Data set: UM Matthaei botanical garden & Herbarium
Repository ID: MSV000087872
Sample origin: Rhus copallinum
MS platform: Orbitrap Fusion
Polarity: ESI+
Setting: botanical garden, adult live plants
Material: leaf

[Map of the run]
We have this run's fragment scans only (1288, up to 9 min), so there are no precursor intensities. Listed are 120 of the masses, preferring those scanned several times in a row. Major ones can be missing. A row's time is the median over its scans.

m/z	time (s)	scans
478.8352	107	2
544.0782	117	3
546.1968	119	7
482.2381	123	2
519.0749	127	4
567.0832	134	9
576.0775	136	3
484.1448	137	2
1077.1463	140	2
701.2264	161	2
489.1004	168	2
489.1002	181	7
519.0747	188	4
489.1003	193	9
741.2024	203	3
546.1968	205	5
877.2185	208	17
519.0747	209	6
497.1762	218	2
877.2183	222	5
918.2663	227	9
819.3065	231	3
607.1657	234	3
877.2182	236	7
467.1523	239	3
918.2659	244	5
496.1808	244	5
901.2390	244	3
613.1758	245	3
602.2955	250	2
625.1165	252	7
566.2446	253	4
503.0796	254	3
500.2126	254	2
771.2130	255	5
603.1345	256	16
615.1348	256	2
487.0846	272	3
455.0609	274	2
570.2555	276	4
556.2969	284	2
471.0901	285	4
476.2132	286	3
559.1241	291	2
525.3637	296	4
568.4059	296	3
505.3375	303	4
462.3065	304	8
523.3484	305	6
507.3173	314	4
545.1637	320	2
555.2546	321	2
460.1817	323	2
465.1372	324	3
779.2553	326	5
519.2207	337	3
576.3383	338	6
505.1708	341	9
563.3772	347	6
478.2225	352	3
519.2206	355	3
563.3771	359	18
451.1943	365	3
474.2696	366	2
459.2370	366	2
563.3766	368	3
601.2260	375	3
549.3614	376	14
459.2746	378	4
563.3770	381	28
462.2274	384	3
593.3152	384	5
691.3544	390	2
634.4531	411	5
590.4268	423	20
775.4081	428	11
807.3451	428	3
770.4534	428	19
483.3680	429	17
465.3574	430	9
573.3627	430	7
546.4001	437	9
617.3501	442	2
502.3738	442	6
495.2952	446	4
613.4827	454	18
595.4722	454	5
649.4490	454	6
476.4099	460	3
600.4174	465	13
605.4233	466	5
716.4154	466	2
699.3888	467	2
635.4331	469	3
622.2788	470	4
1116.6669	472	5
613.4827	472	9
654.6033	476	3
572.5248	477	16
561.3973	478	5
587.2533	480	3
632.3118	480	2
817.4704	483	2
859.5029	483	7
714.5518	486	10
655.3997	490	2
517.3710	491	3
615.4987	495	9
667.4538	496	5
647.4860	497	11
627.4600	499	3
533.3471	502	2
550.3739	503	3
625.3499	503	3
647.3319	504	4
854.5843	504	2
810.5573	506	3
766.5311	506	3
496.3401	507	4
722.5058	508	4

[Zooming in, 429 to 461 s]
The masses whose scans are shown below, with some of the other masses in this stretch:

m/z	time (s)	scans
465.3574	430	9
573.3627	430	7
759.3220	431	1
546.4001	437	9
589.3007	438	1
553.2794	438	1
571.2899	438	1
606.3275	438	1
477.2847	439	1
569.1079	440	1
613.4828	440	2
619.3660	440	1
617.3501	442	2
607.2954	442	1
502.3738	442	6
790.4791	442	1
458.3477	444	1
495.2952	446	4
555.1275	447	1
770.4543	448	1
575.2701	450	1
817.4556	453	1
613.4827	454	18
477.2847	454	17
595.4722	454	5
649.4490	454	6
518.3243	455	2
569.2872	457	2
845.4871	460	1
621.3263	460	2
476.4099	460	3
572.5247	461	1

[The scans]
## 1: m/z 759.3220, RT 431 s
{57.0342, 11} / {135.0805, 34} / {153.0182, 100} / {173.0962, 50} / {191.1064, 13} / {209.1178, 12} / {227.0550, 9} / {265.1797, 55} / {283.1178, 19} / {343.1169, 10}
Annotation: Formula candidates: C39H51O15+ 0.71. Top candidate: [M+H]+ of C39H50O15. If C39H51O15+: assigned ions: 343.1169 C19H19O6+, 283.1178 C14H19O6+, 265.1797 C16H25O3+, 227.0550 C10H11O6+, 209.1178 C12H17O3+, 191.1064 C12H15O2+, 173.0962 C12H13O+, 153.0182 C7H5O4+, 135.0805 C9H11O+, 57.0342 C3H5O+.

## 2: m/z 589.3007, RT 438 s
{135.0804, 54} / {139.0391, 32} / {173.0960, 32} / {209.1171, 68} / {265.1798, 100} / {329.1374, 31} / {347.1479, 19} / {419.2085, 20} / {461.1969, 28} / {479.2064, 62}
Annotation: Tentative composition C32H45O10+. This ion alone may not settle the call.
Annotated peaks:
- 135.0804 C9H11O+
- 139.0391 C7H7O3+
- 173.0960 C12H13O+
- 209.1171 C12H17O3+
- 265.1798 C16H25O3+
- 329.1374 C19H21O5+
- 347.1479 C19H23O6+
- 419.2085 C23H31O7+ (C9H14O3 lost)

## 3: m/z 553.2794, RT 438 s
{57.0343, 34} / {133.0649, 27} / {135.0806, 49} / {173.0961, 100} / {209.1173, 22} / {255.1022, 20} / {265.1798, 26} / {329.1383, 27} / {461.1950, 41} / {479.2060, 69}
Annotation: Level 4: C32H41O8+.
Annotated peaks:
- 57.0343 C3H5O+
- 133.0649 C9H9O+
- 135.0806 C9H11O+
- 173.0961 C12H13O+
- 209.1173 C12H17O3+
- 255.1022 C16H15O3+
- 265.1798 C16H25O3+
- 329.1383 C19H21O5+
- 479.2060 C28H31O7+ (C4H10O lost)

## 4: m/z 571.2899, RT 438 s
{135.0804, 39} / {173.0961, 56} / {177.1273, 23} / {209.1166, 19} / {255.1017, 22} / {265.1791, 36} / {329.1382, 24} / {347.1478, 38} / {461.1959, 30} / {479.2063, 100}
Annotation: No confident match or formula.

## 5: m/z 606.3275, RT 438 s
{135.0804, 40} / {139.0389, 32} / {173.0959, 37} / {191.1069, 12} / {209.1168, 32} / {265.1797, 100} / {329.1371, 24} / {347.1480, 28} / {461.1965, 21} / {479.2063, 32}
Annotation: No confident match or formula.

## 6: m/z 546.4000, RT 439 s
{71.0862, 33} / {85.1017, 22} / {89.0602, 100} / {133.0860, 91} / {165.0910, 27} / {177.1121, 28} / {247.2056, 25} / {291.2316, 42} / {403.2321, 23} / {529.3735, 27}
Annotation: [M+NH4]+ of C29H52O8; a weak lead is CCCCCCCCCc1ccc(OCCOCCOCCOCCOCCOCCOCCO)cc1 or something close to it. Likely class: Benzene and substituted derivatives.
Annotated peaks:
- 71.0862 C5H11+
- 85.1017 C6H13+
- 165.0910 C10H13O2+
- 247.2056 C17H27O+
- 291.2316 C19H31O2+
- 403.2321 C20H35O8+ (C9H21N lost)
- 529.3735 C29H53O8+ (NH3 lost)
Structure candidates for C29H52O8 [M+NH4]+, most likely first:
- CCCCCCCCCc1ccc(OCCOCCOCCOCCOCCOCCOCCO)cc1, p=22%
- CCCCCCC(C)(C)c1ccc(OCCOCCOCCOCCOCCOCCOCCO)cc1, p=18%
- not listed, p=60%

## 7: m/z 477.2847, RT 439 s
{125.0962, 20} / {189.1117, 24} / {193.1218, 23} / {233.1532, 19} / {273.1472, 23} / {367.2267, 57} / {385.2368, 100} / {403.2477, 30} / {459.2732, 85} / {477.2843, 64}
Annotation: Composition C27H41O7+; not identified further.
Annotated peaks:
- 125.0962 C8H13O+
- 189.1117 C9H17O4+
- 193.1218 C12H17O2+
- 233.1532 C15H21O2+
- 367.2267 C24H31O3+
- 385.2368 C24H33O4+ (C3H8O3 lost)
- 403.2477 C24H35O5+ (C3H6O2 lost)
- 459.2732 C27H39O6+ (H2O lost)
- 477.2843 C27H41O7+ (precursor)

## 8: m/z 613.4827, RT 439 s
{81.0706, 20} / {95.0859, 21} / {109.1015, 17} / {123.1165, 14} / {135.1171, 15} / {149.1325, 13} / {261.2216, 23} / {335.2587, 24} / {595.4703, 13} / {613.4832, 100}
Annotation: C39H65O5+; most likely C39H64O5 as [M+H]+. No structure assigned. Likely class: Glycerolipids.
Annotated peaks:
- 81.0706 C6H9+
- 95.0859 C7H11+
- 109.1015 C8H13+
- 123.1165 C9H15+
- 135.1171 C10H15+
- 149.1325 C11H17+
- 261.2216 C18H29O+
- 335.2587 C21H35O3+
- 595.4703 C39H63O4+ (H2O lost)
- 613.4832 C39H65O5+ (precursor)

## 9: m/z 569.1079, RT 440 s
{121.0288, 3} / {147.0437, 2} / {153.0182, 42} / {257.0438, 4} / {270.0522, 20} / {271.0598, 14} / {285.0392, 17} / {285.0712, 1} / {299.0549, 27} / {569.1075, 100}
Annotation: Tentative composition C31H21O11+.
Annotated peaks:
- 121.0288 C7H5O2+
- 153.0182 C7H5O4+
- 257.0438 C14H9O5+
- 270.0522 C15H10O5+•
- 271.0598 C15H11O5+
- 285.0392 C15H9O6+
- 299.0549 C16H11O6+
- 569.1075 C31H21O11+ (precursor)

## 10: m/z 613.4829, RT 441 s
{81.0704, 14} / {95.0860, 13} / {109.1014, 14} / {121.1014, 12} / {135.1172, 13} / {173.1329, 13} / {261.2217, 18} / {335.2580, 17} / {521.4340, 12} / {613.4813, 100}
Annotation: C39H65O5+; most likely C39H64O5 as [M+H]+. No structure assigned.
Annotated peaks:
- 81.0704 C6H9+
- 95.0860 C7H11+
- 109.1014 C8H13+
- 121.1014 C9H13+
- 135.1172 C10H15+
- 173.1329 C13H17+
- 261.2217 C18H29O+
- 335.2580 C21H35O3+
- 521.4340 C36H57O2+ (C3H8O3 lost)
- 613.4813 C39H65O5+ (precursor)

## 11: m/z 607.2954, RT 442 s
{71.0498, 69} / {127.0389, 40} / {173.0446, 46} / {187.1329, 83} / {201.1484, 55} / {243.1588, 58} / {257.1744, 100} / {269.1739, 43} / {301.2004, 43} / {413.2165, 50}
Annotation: Tentative composition C28H47O14+.
Annotated peaks:
- 71.0498 C4H7O+
- 127.0389 C6H7O3+
- 173.0446 C7H9O5+
- 187.1329 C10H19O3+
- 201.1484 C11H21O3+
- 243.1588 C13H23O4+
- 257.1744 C14H25O4+
- 269.1739 C15H25O4+
- 301.2004 C16H29O5+
- 413.2165 C21H33O8+ (C7H14O6 lost)

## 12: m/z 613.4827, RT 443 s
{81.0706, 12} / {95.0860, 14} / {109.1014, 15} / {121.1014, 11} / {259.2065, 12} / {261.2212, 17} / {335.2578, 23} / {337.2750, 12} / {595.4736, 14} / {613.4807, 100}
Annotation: C39H65O5+; most likely C39H64O5 as [M+H]+. No structure assigned.
Annotated peaks:
- 81.0706 C6H9+
- 95.0860 C7H11+
- 109.1014 C8H13+
- 121.1014 C9H13+
- 259.2065 C18H27O+
- 261.2212 C18H29O+
- 335.2578 C21H35O3+
- 337.2750 C21H37O3+
- 595.4736 C39H63O4+ (H2O lost)
- 613.4807 C39H65O5+ (precursor)

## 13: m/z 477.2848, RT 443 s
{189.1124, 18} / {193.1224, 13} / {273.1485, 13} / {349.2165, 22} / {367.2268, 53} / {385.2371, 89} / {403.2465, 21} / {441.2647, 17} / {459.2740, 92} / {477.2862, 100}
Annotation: Composition C27H41O7+; not identified further.
Annotated peaks:
- 189.1124 C9H17O4+
- 193.1224 C12H17O2+
- 273.1485 C17H21O3+
- 349.2165 C24H29O2+
- 367.2268 C24H31O3+
- 385.2371 C24H33O4+ (C3H8O3 lost)
- 403.2465 C24H35O5+ (C3H6O2 lost)
- 441.2647 C27H37O5+ (2 H2O lost)
- 459.2740 C27H39O6+ (H2O lost)
- 477.2862 C27H41O7+ (precursor)

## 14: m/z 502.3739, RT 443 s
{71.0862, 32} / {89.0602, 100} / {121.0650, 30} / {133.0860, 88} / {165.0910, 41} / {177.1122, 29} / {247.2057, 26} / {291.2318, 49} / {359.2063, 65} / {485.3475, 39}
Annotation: C27H52NO7+; most likely C27H48O7 as [M+NH4]+. No structure assigned. Likely class: Benzene and substituted derivatives.
Annotated peaks:
- 71.0862 C5H11+
- 121.0650 C8H9O+
- 165.0910 C10H13O2+
- 247.2057 C17H27O+
- 359.2063 C18H31O7+ (C9H21N lost)
- 485.3475 C27H49O7+ (NH3 lost)
Structure candidates for C27H48O7 [M+NH4]+, most likely first:
- CCCCCCC(C)(C)c1ccc(OCCOCCOCCOCCOCCOCCO)cc1, p=21%
- CCCCCCCCCc1ccc(OCCOCCOCCOCCOCCOCCO)cc1, p=14%
- not listed, p=65%

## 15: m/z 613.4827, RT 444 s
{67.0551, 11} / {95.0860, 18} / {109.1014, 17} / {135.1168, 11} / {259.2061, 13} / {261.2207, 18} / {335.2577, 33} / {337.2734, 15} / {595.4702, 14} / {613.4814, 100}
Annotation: Composition C39H65O5+; not identified further. Likely class: Glycerolipids.
Annotated peaks:
- 67.0551 C5H7+
- 95.0860 C7H11+
- 109.1014 C8H13+
- 135.1168 C10H15+
- 259.2061 C18H27O+
- 261.2207 C18H29O+
- 335.2577 C21H35O3+
- 337.2734 C21H37O3+
- 595.4702 C39H63O4+ (H2O lost)
- 613.4814 C39H65O5+ (precursor)

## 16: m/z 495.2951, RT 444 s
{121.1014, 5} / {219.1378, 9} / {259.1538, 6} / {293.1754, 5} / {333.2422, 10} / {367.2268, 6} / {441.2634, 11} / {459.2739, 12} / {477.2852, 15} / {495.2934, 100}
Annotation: Composition C27H43O8+; not identified further.
Annotated peaks:
- 121.1014 C9H13+
- 219.1378 C14H19O2+
- 259.1538 C13H23O5+
- 293.1754 C17H25O4+
- 333.2422 C21H33O3+ (C6H10O5 lost)
- 367.2268 C24H31O3+
- 441.2634 C27H37O5+ (3 H2O lost)
- 459.2739 C27H39O6+ (2 H2O lost)
- 477.2852 C27H41O7+ (H2O lost)
- 495.2934 C27H43O8+ (precursor)

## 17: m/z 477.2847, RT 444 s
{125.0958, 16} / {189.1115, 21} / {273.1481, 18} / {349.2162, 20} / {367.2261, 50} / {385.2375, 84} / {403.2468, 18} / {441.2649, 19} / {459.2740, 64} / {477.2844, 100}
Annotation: Composition C27H41O7+; not identified further.
Annotated peaks:
- 125.0958 C8H13O+
- 189.1115 C9H17O4+
- 273.1481 C17H21O3+
- 349.2162 C24H29O2+
- 367.2261 C24H31O3+
- 385.2375 C24H33O4+ (C3H8O3 lost)
- 403.2468 C24H35O5+ (C3H6O2 lost)
- 441.2649 C27H37O5+ (2 H2O lost)
- 459.2740 C27H39O6+ (H2O lost)
- 477.2844 C27H41O7+ (precursor)

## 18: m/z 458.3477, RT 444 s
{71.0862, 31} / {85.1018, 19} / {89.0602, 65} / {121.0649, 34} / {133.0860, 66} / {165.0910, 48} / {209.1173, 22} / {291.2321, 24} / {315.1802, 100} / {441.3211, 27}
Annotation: C25H48NO6+; most likely C25H44O6 as [M+NH4]+. No structure assigned.
Annotated peaks:
- 71.0862 C5H11+
- 85.1018 C6H13+
- 121.0649 C8H9O+
- 165.0910 C10H13O2+
- 209.1173 C12H17O3+
- 315.1802 C16H27O6+ (C9H21N lost)
- 441.3211 C25H45O6+ (NH3 lost)
Structure candidates for C25H44O6 [M+NH4]+, most likely first:
- CCCCCCC(C)(C)c1ccc(OCCOCCOCCOCCOCCO)cc1, p=28%
- CCCCCCCCCc1ccc(OCCOCCOCCOCCOCCO)cc1, p=14%
- not listed, p=58%

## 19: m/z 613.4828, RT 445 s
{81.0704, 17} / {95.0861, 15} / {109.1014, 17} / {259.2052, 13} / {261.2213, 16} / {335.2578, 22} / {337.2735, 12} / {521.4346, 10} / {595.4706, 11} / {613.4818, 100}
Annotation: Composition C39H65O5+; not identified further. Likely class: Glycerolipids.
Annotated peaks:
- 81.0704 C6H9+
- 95.0861 C7H11+
- 109.1014 C8H13+
- 259.2052 C18H27O+
- 261.2213 C18H29O+
- 335.2578 C21H35O3+
- 337.2735 C21H37O3+
- 521.4346 C36H57O2+ (C3H8O3 lost)
- 595.4706 C39H63O4+ (H2O lost)
- 613.4818 C39H65O5+ (precursor)

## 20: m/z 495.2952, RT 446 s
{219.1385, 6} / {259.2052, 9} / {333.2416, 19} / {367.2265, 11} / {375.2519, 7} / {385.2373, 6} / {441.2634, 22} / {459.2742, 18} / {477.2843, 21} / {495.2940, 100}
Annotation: Tentative composition C27H43O8+.
Annotated peaks:
- 219.1385 C14H19O2+
- 259.2052 C18H27O+
- 333.2416 C21H33O3+ (C6H10O5 lost)
- 367.2265 C24H31O3+
- 375.2519 C23H35O4+ (C4H8O4 lost)
- 385.2373 C24H33O4+
- 441.2634 C27H37O5+ (3 H2O lost)
- 459.2742 C27H39O6+ (2 H2O lost)
- 477.2843 C27H41O7+ (H2O lost)
- 495.2940 C27H43O8+ (precursor)

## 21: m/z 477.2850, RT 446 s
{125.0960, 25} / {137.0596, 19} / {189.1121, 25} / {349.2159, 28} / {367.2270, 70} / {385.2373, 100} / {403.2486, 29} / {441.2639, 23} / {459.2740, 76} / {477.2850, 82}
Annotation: Composition C27H41O7+; not identified further.
Annotated peaks:
- 125.0960 C8H13O+
- 137.0596 C8H9O2+
- 189.1121 C9H17O4+
- 349.2159 C24H29O2+
- 367.2270 C24H31O3+
- 385.2373 C24H33O4+ (C3H8O3 lost)
- 403.2486 C24H35O5+ (C3H6O2 lost)
- 441.2639 C27H37O5+ (2 H2O lost)
- 459.2740 C27H39O6+ (H2O lost)
- 477.2850 C27H41O7+ (precursor)

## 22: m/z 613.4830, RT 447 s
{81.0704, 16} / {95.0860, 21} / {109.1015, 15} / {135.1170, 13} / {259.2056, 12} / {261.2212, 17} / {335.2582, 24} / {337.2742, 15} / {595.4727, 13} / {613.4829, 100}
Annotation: Composition C39H65O5+; not identified further. Likely class: Glycerolipids.
Annotated peaks:
- 81.0704 C6H9+
- 95.0860 C7H11+
- 109.1015 C8H13+
- 135.1170 C10H15+
- 259.2056 C18H27O+
- 261.2212 C18H29O+
- 335.2582 C21H35O3+
- 337.2742 C21H37O3+
- 595.4727 C39H63O4+ (H2O lost)
- 613.4829 C39H65O5+ (precursor)

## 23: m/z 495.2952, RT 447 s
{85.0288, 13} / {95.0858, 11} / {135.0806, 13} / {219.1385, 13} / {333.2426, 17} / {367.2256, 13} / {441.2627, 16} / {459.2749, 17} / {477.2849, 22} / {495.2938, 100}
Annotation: Composition C27H43O8+; not identified further.
Annotated peaks:
- 85.0288 C4H5O2+
- 95.0858 C7H11+
- 135.0806 C9H11O+
- 219.1385 C14H19O2+
- 333.2426 C21H33O3+ (C6H10O5 lost)
- 367.2256 C24H31O3+
- 441.2627 C27H37O5+ (3 H2O lost)
- 459.2749 C27H39O6+ (2 H2O lost)
- 477.2849 C27H41O7+ (H2O lost)
- 495.2938 C27H43O8+ (precursor)

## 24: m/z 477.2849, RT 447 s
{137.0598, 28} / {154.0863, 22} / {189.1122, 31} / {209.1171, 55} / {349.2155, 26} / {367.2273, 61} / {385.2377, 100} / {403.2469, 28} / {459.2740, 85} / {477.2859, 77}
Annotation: Composition C27H41O7+; not identified further.
Annotated peaks:
- 137.0598 C8H9O2+
- 189.1122 C9H17O4+
- 209.1171 C12H17O3+
- 349.2155 C24H29O2+
- 367.2273 C24H31O3+
- 385.2377 C24H33O4+ (C3H8O3 lost)
- 403.2469 C24H35O5+ (C3H6O2 lost)
- 459.2740 C27H39O6+ (H2O lost)
- 477.2859 C27H41O7+ (precursor)

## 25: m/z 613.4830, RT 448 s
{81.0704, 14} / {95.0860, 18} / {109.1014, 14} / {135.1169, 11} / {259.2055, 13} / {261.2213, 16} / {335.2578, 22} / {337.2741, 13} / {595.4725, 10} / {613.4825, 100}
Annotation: Composition C39H65O5+; not identified further.
Annotated peaks:
- 81.0704 C6H9+
- 95.0860 C7H11+
- 109.1014 C8H13+
- 135.1169 C10H15+
- 259.2055 C18H27O+
- 261.2213 C18H29O+
- 335.2578 C21H35O3+
- 337.2741 C21H37O3+
- 595.4725 C39H63O4+ (H2O lost)
- 613.4825 C39H65O5+ (precursor)

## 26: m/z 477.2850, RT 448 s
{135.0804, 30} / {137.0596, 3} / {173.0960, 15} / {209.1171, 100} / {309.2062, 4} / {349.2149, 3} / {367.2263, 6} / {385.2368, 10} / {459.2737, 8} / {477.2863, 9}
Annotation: Composition C27H41O7+; not identified further. Likely class: Benzene and substituted derivatives.
Annotated peaks:
- 135.0804 C9H11O+
- 173.0960 C12H13O+
- 209.1171 C12H17O3+
- 367.2263 C24H31O3+
- 385.2368 C24H33O4+ (C3H8O3 lost)
- 459.2737 C27H39O6+ (H2O lost)
- 477.2863 C27H41O7+ (precursor)

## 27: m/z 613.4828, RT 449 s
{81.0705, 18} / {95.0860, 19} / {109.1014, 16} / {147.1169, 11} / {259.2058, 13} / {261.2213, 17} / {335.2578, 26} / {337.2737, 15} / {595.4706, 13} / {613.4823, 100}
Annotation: Composition C39H65O5+; not identified further.
Annotated peaks:
- 81.0705 C6H9+
- 95.0860 C7H11+
- 109.1014 C8H13+
- 147.1169 C11H15+
- 259.2058 C18H27O+
- 261.2213 C18H29O+
- 335.2578 C21H35O3+
- 337.2737 C21H37O3+
- 595.4706 C39H63O4+ (H2O lost)
- 613.4823 C39H65O5+ (precursor)

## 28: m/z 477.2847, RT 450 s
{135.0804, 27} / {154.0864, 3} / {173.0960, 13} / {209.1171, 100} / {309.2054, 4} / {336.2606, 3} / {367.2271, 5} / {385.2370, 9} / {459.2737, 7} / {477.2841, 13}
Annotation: Composition C27H41O7+; not identified further. Likely class: Benzene and substituted derivatives.
Annotated peaks:
- 135.0804 C9H11O+
- 173.0960 C12H13O+
- 209.1171 C12H17O3+
- 367.2271 C24H31O3+
- 385.2370 C24H33O4+ (C3H8O3 lost)
- 459.2737 C27H39O6+ (H2O lost)
- 477.2841 C27H41O7+ (precursor)

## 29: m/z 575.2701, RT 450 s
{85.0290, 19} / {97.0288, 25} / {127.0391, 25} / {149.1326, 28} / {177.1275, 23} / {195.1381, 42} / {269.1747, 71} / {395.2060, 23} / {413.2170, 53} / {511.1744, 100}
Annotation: Losses from the precursor: C6H10O5 to 413.2170, C6H12O6 to 395.2060. Small ions: 149.1326 C11H17+, 127.0391 C6H7O3+, 97.0288 C5H5O2+, 85.0290 C4H5O2+.

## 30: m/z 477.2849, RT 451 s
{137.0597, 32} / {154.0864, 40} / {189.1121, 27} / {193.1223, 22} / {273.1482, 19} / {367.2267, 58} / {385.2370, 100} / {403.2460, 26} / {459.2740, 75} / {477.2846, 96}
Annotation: Composition C27H41O7+; not identified further.
Annotated peaks:
- 137.0597 C8H9O2+
- 189.1121 C9H17O4+
- 193.1223 C12H17O2+
- 273.1482 C17H21O3+
- 367.2267 C24H31O3+
- 385.2370 C24H33O4+ (C3H8O3 lost)
- 459.2740 C27H39O6+ (H2O lost)
- 477.2846 C27H41O7+ (precursor)

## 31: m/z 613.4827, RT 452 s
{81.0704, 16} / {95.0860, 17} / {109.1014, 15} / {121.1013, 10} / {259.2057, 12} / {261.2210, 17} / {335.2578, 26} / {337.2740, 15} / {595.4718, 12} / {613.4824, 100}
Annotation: Composition C39H65O5+; not identified further. Likely class: Glycerolipids.
Annotated peaks:
- 81.0704 C6H9+
- 95.0860 C7H11+
- 109.1014 C8H13+
- 121.1013 C9H13+
- 259.2057 C18H27O+
- 261.2210 C18H29O+
- 335.2578 C21H35O3+
- 337.2740 C21H37O3+
- 595.4718 C39H63O4+ (H2O lost)
- 613.4824 C39H65O5+ (precursor)

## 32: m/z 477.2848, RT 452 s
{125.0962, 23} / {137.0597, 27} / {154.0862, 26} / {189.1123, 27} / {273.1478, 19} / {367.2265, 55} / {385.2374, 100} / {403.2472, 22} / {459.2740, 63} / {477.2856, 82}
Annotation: Composition C27H41O7+; not identified further.
Annotated peaks:
- 125.0962 C8H13O+
- 137.0597 C8H9O2+
- 189.1123 C9H17O4+
- 273.1478 C17H21O3+
- 367.2265 C24H31O3+
- 385.2374 C24H33O4+ (C3H8O3 lost)
- 403.2472 C24H35O5+ (C3H6O2 lost)
- 459.2740 C27H39O6+ (H2O lost)
- 477.2856 C27H41O7+ (precursor)

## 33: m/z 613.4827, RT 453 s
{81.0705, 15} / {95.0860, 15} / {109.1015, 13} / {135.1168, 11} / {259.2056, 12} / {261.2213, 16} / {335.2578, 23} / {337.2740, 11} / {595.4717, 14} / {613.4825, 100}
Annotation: Composition C39H65O5+; not identified further.
Annotated peaks:
- 81.0705 C6H9+
- 95.0860 C7H11+
- 109.1015 C8H13+
- 135.1168 C10H15+
- 259.2056 C18H27O+
- 261.2213 C18H29O+
- 335.2578 C21H35O3+
- 337.2740 C21H37O3+
- 595.4717 C39H63O4+ (H2O lost)
- 613.4825 C39H65O5+ (precursor)

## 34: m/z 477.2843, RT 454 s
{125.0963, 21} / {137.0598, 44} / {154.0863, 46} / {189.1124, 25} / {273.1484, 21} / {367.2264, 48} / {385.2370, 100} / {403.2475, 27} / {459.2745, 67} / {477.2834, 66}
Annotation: Composition C27H41O7+; not identified further.
Annotated peaks:
- 125.0963 C8H13O+
- 137.0598 C8H9O2+
- 189.1124 C9H17O4+
- 273.1484 C17H21O3+
- 367.2264 C24H31O3+
- 385.2370 C24H33O4+ (C3H8O3 lost)
- 403.2475 C24H35O5+ (C3H6O2 lost)
- 459.2745 C27H39O6+ (H2O lost)
- 477.2834 C27H41O7+ (precursor)

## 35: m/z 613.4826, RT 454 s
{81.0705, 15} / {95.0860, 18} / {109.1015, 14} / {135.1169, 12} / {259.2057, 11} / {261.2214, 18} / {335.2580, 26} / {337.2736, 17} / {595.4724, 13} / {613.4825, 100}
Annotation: Composition C39H65O5+; not identified further. Likely class: Glycerolipids.
Annotated peaks:
- 81.0705 C6H9+
- 95.0860 C7H11+
- 109.1015 C8H13+
- 135.1169 C10H15+
- 259.2057 C18H27O+
- 261.2214 C18H29O+
- 335.2580 C21H35O3+
- 337.2736 C21H37O3+
- 595.4724 C39H63O4+ (H2O lost)
- 613.4825 C39H65O5+ (precursor)

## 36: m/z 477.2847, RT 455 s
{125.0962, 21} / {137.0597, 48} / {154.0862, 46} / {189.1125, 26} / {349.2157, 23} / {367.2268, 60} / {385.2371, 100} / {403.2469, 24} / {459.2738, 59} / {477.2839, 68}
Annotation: Composition C27H41O7+; not identified further.
Annotated peaks:
- 125.0962 C8H13O+
- 137.0597 C8H9O2+
- 189.1125 C9H17O4+
- 349.2157 C24H29O2+
- 367.2268 C24H31O3+
- 385.2371 C24H33O4+ (C3H8O3 lost)
- 403.2469 C24H35O5+ (C3H6O2 lost)
- 459.2738 C27H39O6+ (H2O lost)
- 477.2839 C27H41O7+ (precursor)

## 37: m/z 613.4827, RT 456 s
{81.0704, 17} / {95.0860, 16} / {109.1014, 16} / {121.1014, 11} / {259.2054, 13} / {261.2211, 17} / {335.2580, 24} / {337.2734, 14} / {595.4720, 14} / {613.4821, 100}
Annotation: Composition C39H65O5+; not identified further. Likely class: Glycerolipids.
Annotated peaks:
- 81.0704 C6H9+
- 95.0860 C7H11+
- 109.1014 C8H13+
- 121.1014 C9H13+
- 259.2054 C18H27O+
- 261.2211 C18H29O+
- 335.2580 C21H35O3+
- 337.2734 C21H37O3+
- 595.4720 C39H63O4+ (H2O lost)
- 613.4821 C39H65O5+ (precursor)

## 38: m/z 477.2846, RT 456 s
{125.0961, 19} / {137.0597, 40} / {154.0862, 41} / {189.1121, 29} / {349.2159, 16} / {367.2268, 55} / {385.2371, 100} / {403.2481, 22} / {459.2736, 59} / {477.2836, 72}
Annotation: Composition C27H41O7+; not identified further.
Annotated peaks:
- 125.0961 C8H13O+
- 137.0597 C8H9O2+
- 189.1121 C9H17O4+
- 349.2159 C24H29O2+
- 367.2268 C24H31O3+
- 385.2371 C24H33O4+ (C3H8O3 lost)
- 403.2481 C24H35O5+ (C3H6O2 lost)
- 459.2736 C27H39O6+ (H2O lost)
- 477.2836 C27H41O7+ (precursor)

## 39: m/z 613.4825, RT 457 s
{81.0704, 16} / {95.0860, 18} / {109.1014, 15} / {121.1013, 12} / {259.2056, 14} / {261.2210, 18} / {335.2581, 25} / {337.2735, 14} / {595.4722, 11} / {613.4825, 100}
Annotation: Composition C39H65O5+; not identified further. Likely class: Glycerolipids.
Annotated peaks:
- 81.0704 C6H9+
- 95.0860 C7H11+
- 109.1014 C8H13+
- 121.1013 C9H13+
- 259.2056 C18H27O+
- 261.2210 C18H29O+
- 335.2581 C21H35O3+
- 337.2735 C21H37O3+
- 595.4722 C39H63O4+ (H2O lost)
- 613.4825 C39H65O5+ (precursor)

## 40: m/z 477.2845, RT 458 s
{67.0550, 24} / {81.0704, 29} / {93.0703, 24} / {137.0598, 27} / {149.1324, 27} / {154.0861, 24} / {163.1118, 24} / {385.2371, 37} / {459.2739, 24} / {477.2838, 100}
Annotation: Tentative composition C27H41O7+.
Annotated peaks:
- 67.0550 C5H7+
- 81.0704 C6H9+
- 93.0703 C7H9+
- 137.0598 C8H9O2+
- 149.1324 C11H17+
- 163.1118 C11H15O+
- 385.2371 C24H33O4+ (C3H8O3 lost)
- 459.2739 C27H39O6+ (H2O lost)
- 477.2838 C27H41O7+ (precursor)

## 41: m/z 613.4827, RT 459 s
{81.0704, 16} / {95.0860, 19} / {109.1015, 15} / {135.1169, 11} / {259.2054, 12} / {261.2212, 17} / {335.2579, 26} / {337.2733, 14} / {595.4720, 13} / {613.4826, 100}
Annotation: Composition C39H65O5+; not identified further.
Annotated peaks:
- 81.0704 C6H9+
- 95.0860 C7H11+
- 109.1015 C8H13+
- 135.1169 C10H15+
- 259.2054 C18H27O+
- 261.2212 C18H29O+
- 335.2579 C21H35O3+
- 337.2733 C21H37O3+
- 595.4720 C39H63O4+ (H2O lost)
- 613.4826 C39H65O5+ (precursor)

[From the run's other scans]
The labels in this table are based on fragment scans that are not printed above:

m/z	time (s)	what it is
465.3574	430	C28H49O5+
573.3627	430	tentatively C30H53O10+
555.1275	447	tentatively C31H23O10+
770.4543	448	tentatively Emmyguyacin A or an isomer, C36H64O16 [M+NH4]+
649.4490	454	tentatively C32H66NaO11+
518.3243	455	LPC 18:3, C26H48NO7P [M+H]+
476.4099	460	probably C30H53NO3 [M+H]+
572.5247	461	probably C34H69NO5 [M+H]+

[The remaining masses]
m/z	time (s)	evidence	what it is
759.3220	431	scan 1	unknown
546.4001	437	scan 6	tentatively CCCCCCCCCc1ccc(OCCOCCOCCOCCOCCOCCOCCO)cc1 or an isomer, C29H52O8 [M+NH4]+, usually a lab contaminant
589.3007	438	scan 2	tentatively C32H45O10+
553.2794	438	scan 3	C32H41O8+
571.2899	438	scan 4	unknown
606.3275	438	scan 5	unknown
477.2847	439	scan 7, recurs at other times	C27H41O7+ (perhaps background, or a peak's tail)
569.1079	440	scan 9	tentatively C31H21O11+
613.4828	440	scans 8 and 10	probably C39H64O5 [M+H]+
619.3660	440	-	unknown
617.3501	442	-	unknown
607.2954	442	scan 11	tentatively C28H47O14+
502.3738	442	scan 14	probably C27H48O7 [M+NH4]+, in a PEG-type series, so probably a contaminant
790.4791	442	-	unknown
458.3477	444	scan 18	probably C25H44O6 [M+NH4]+, in a PEG-type series, so probably a contaminant
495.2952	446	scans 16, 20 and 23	C27H43O8+
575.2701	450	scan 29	unknown
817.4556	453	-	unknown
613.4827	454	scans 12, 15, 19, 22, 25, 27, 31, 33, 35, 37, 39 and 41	probably C39H64O5 [M+H]+
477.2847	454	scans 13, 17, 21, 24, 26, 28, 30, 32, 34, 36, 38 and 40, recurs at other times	C27H41O7+ (perhaps background, or a peak's tail)
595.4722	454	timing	probably [M+H-H2O]+ of the molecule that gives 613.4827 (C39H64O5)
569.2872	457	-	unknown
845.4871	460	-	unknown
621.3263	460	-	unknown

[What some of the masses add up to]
- At 454 s, 2 masses probably come from one molecule, C39H64O5: 613.4827 [M+H]+ and 595.4722 [M+H-H2O]+.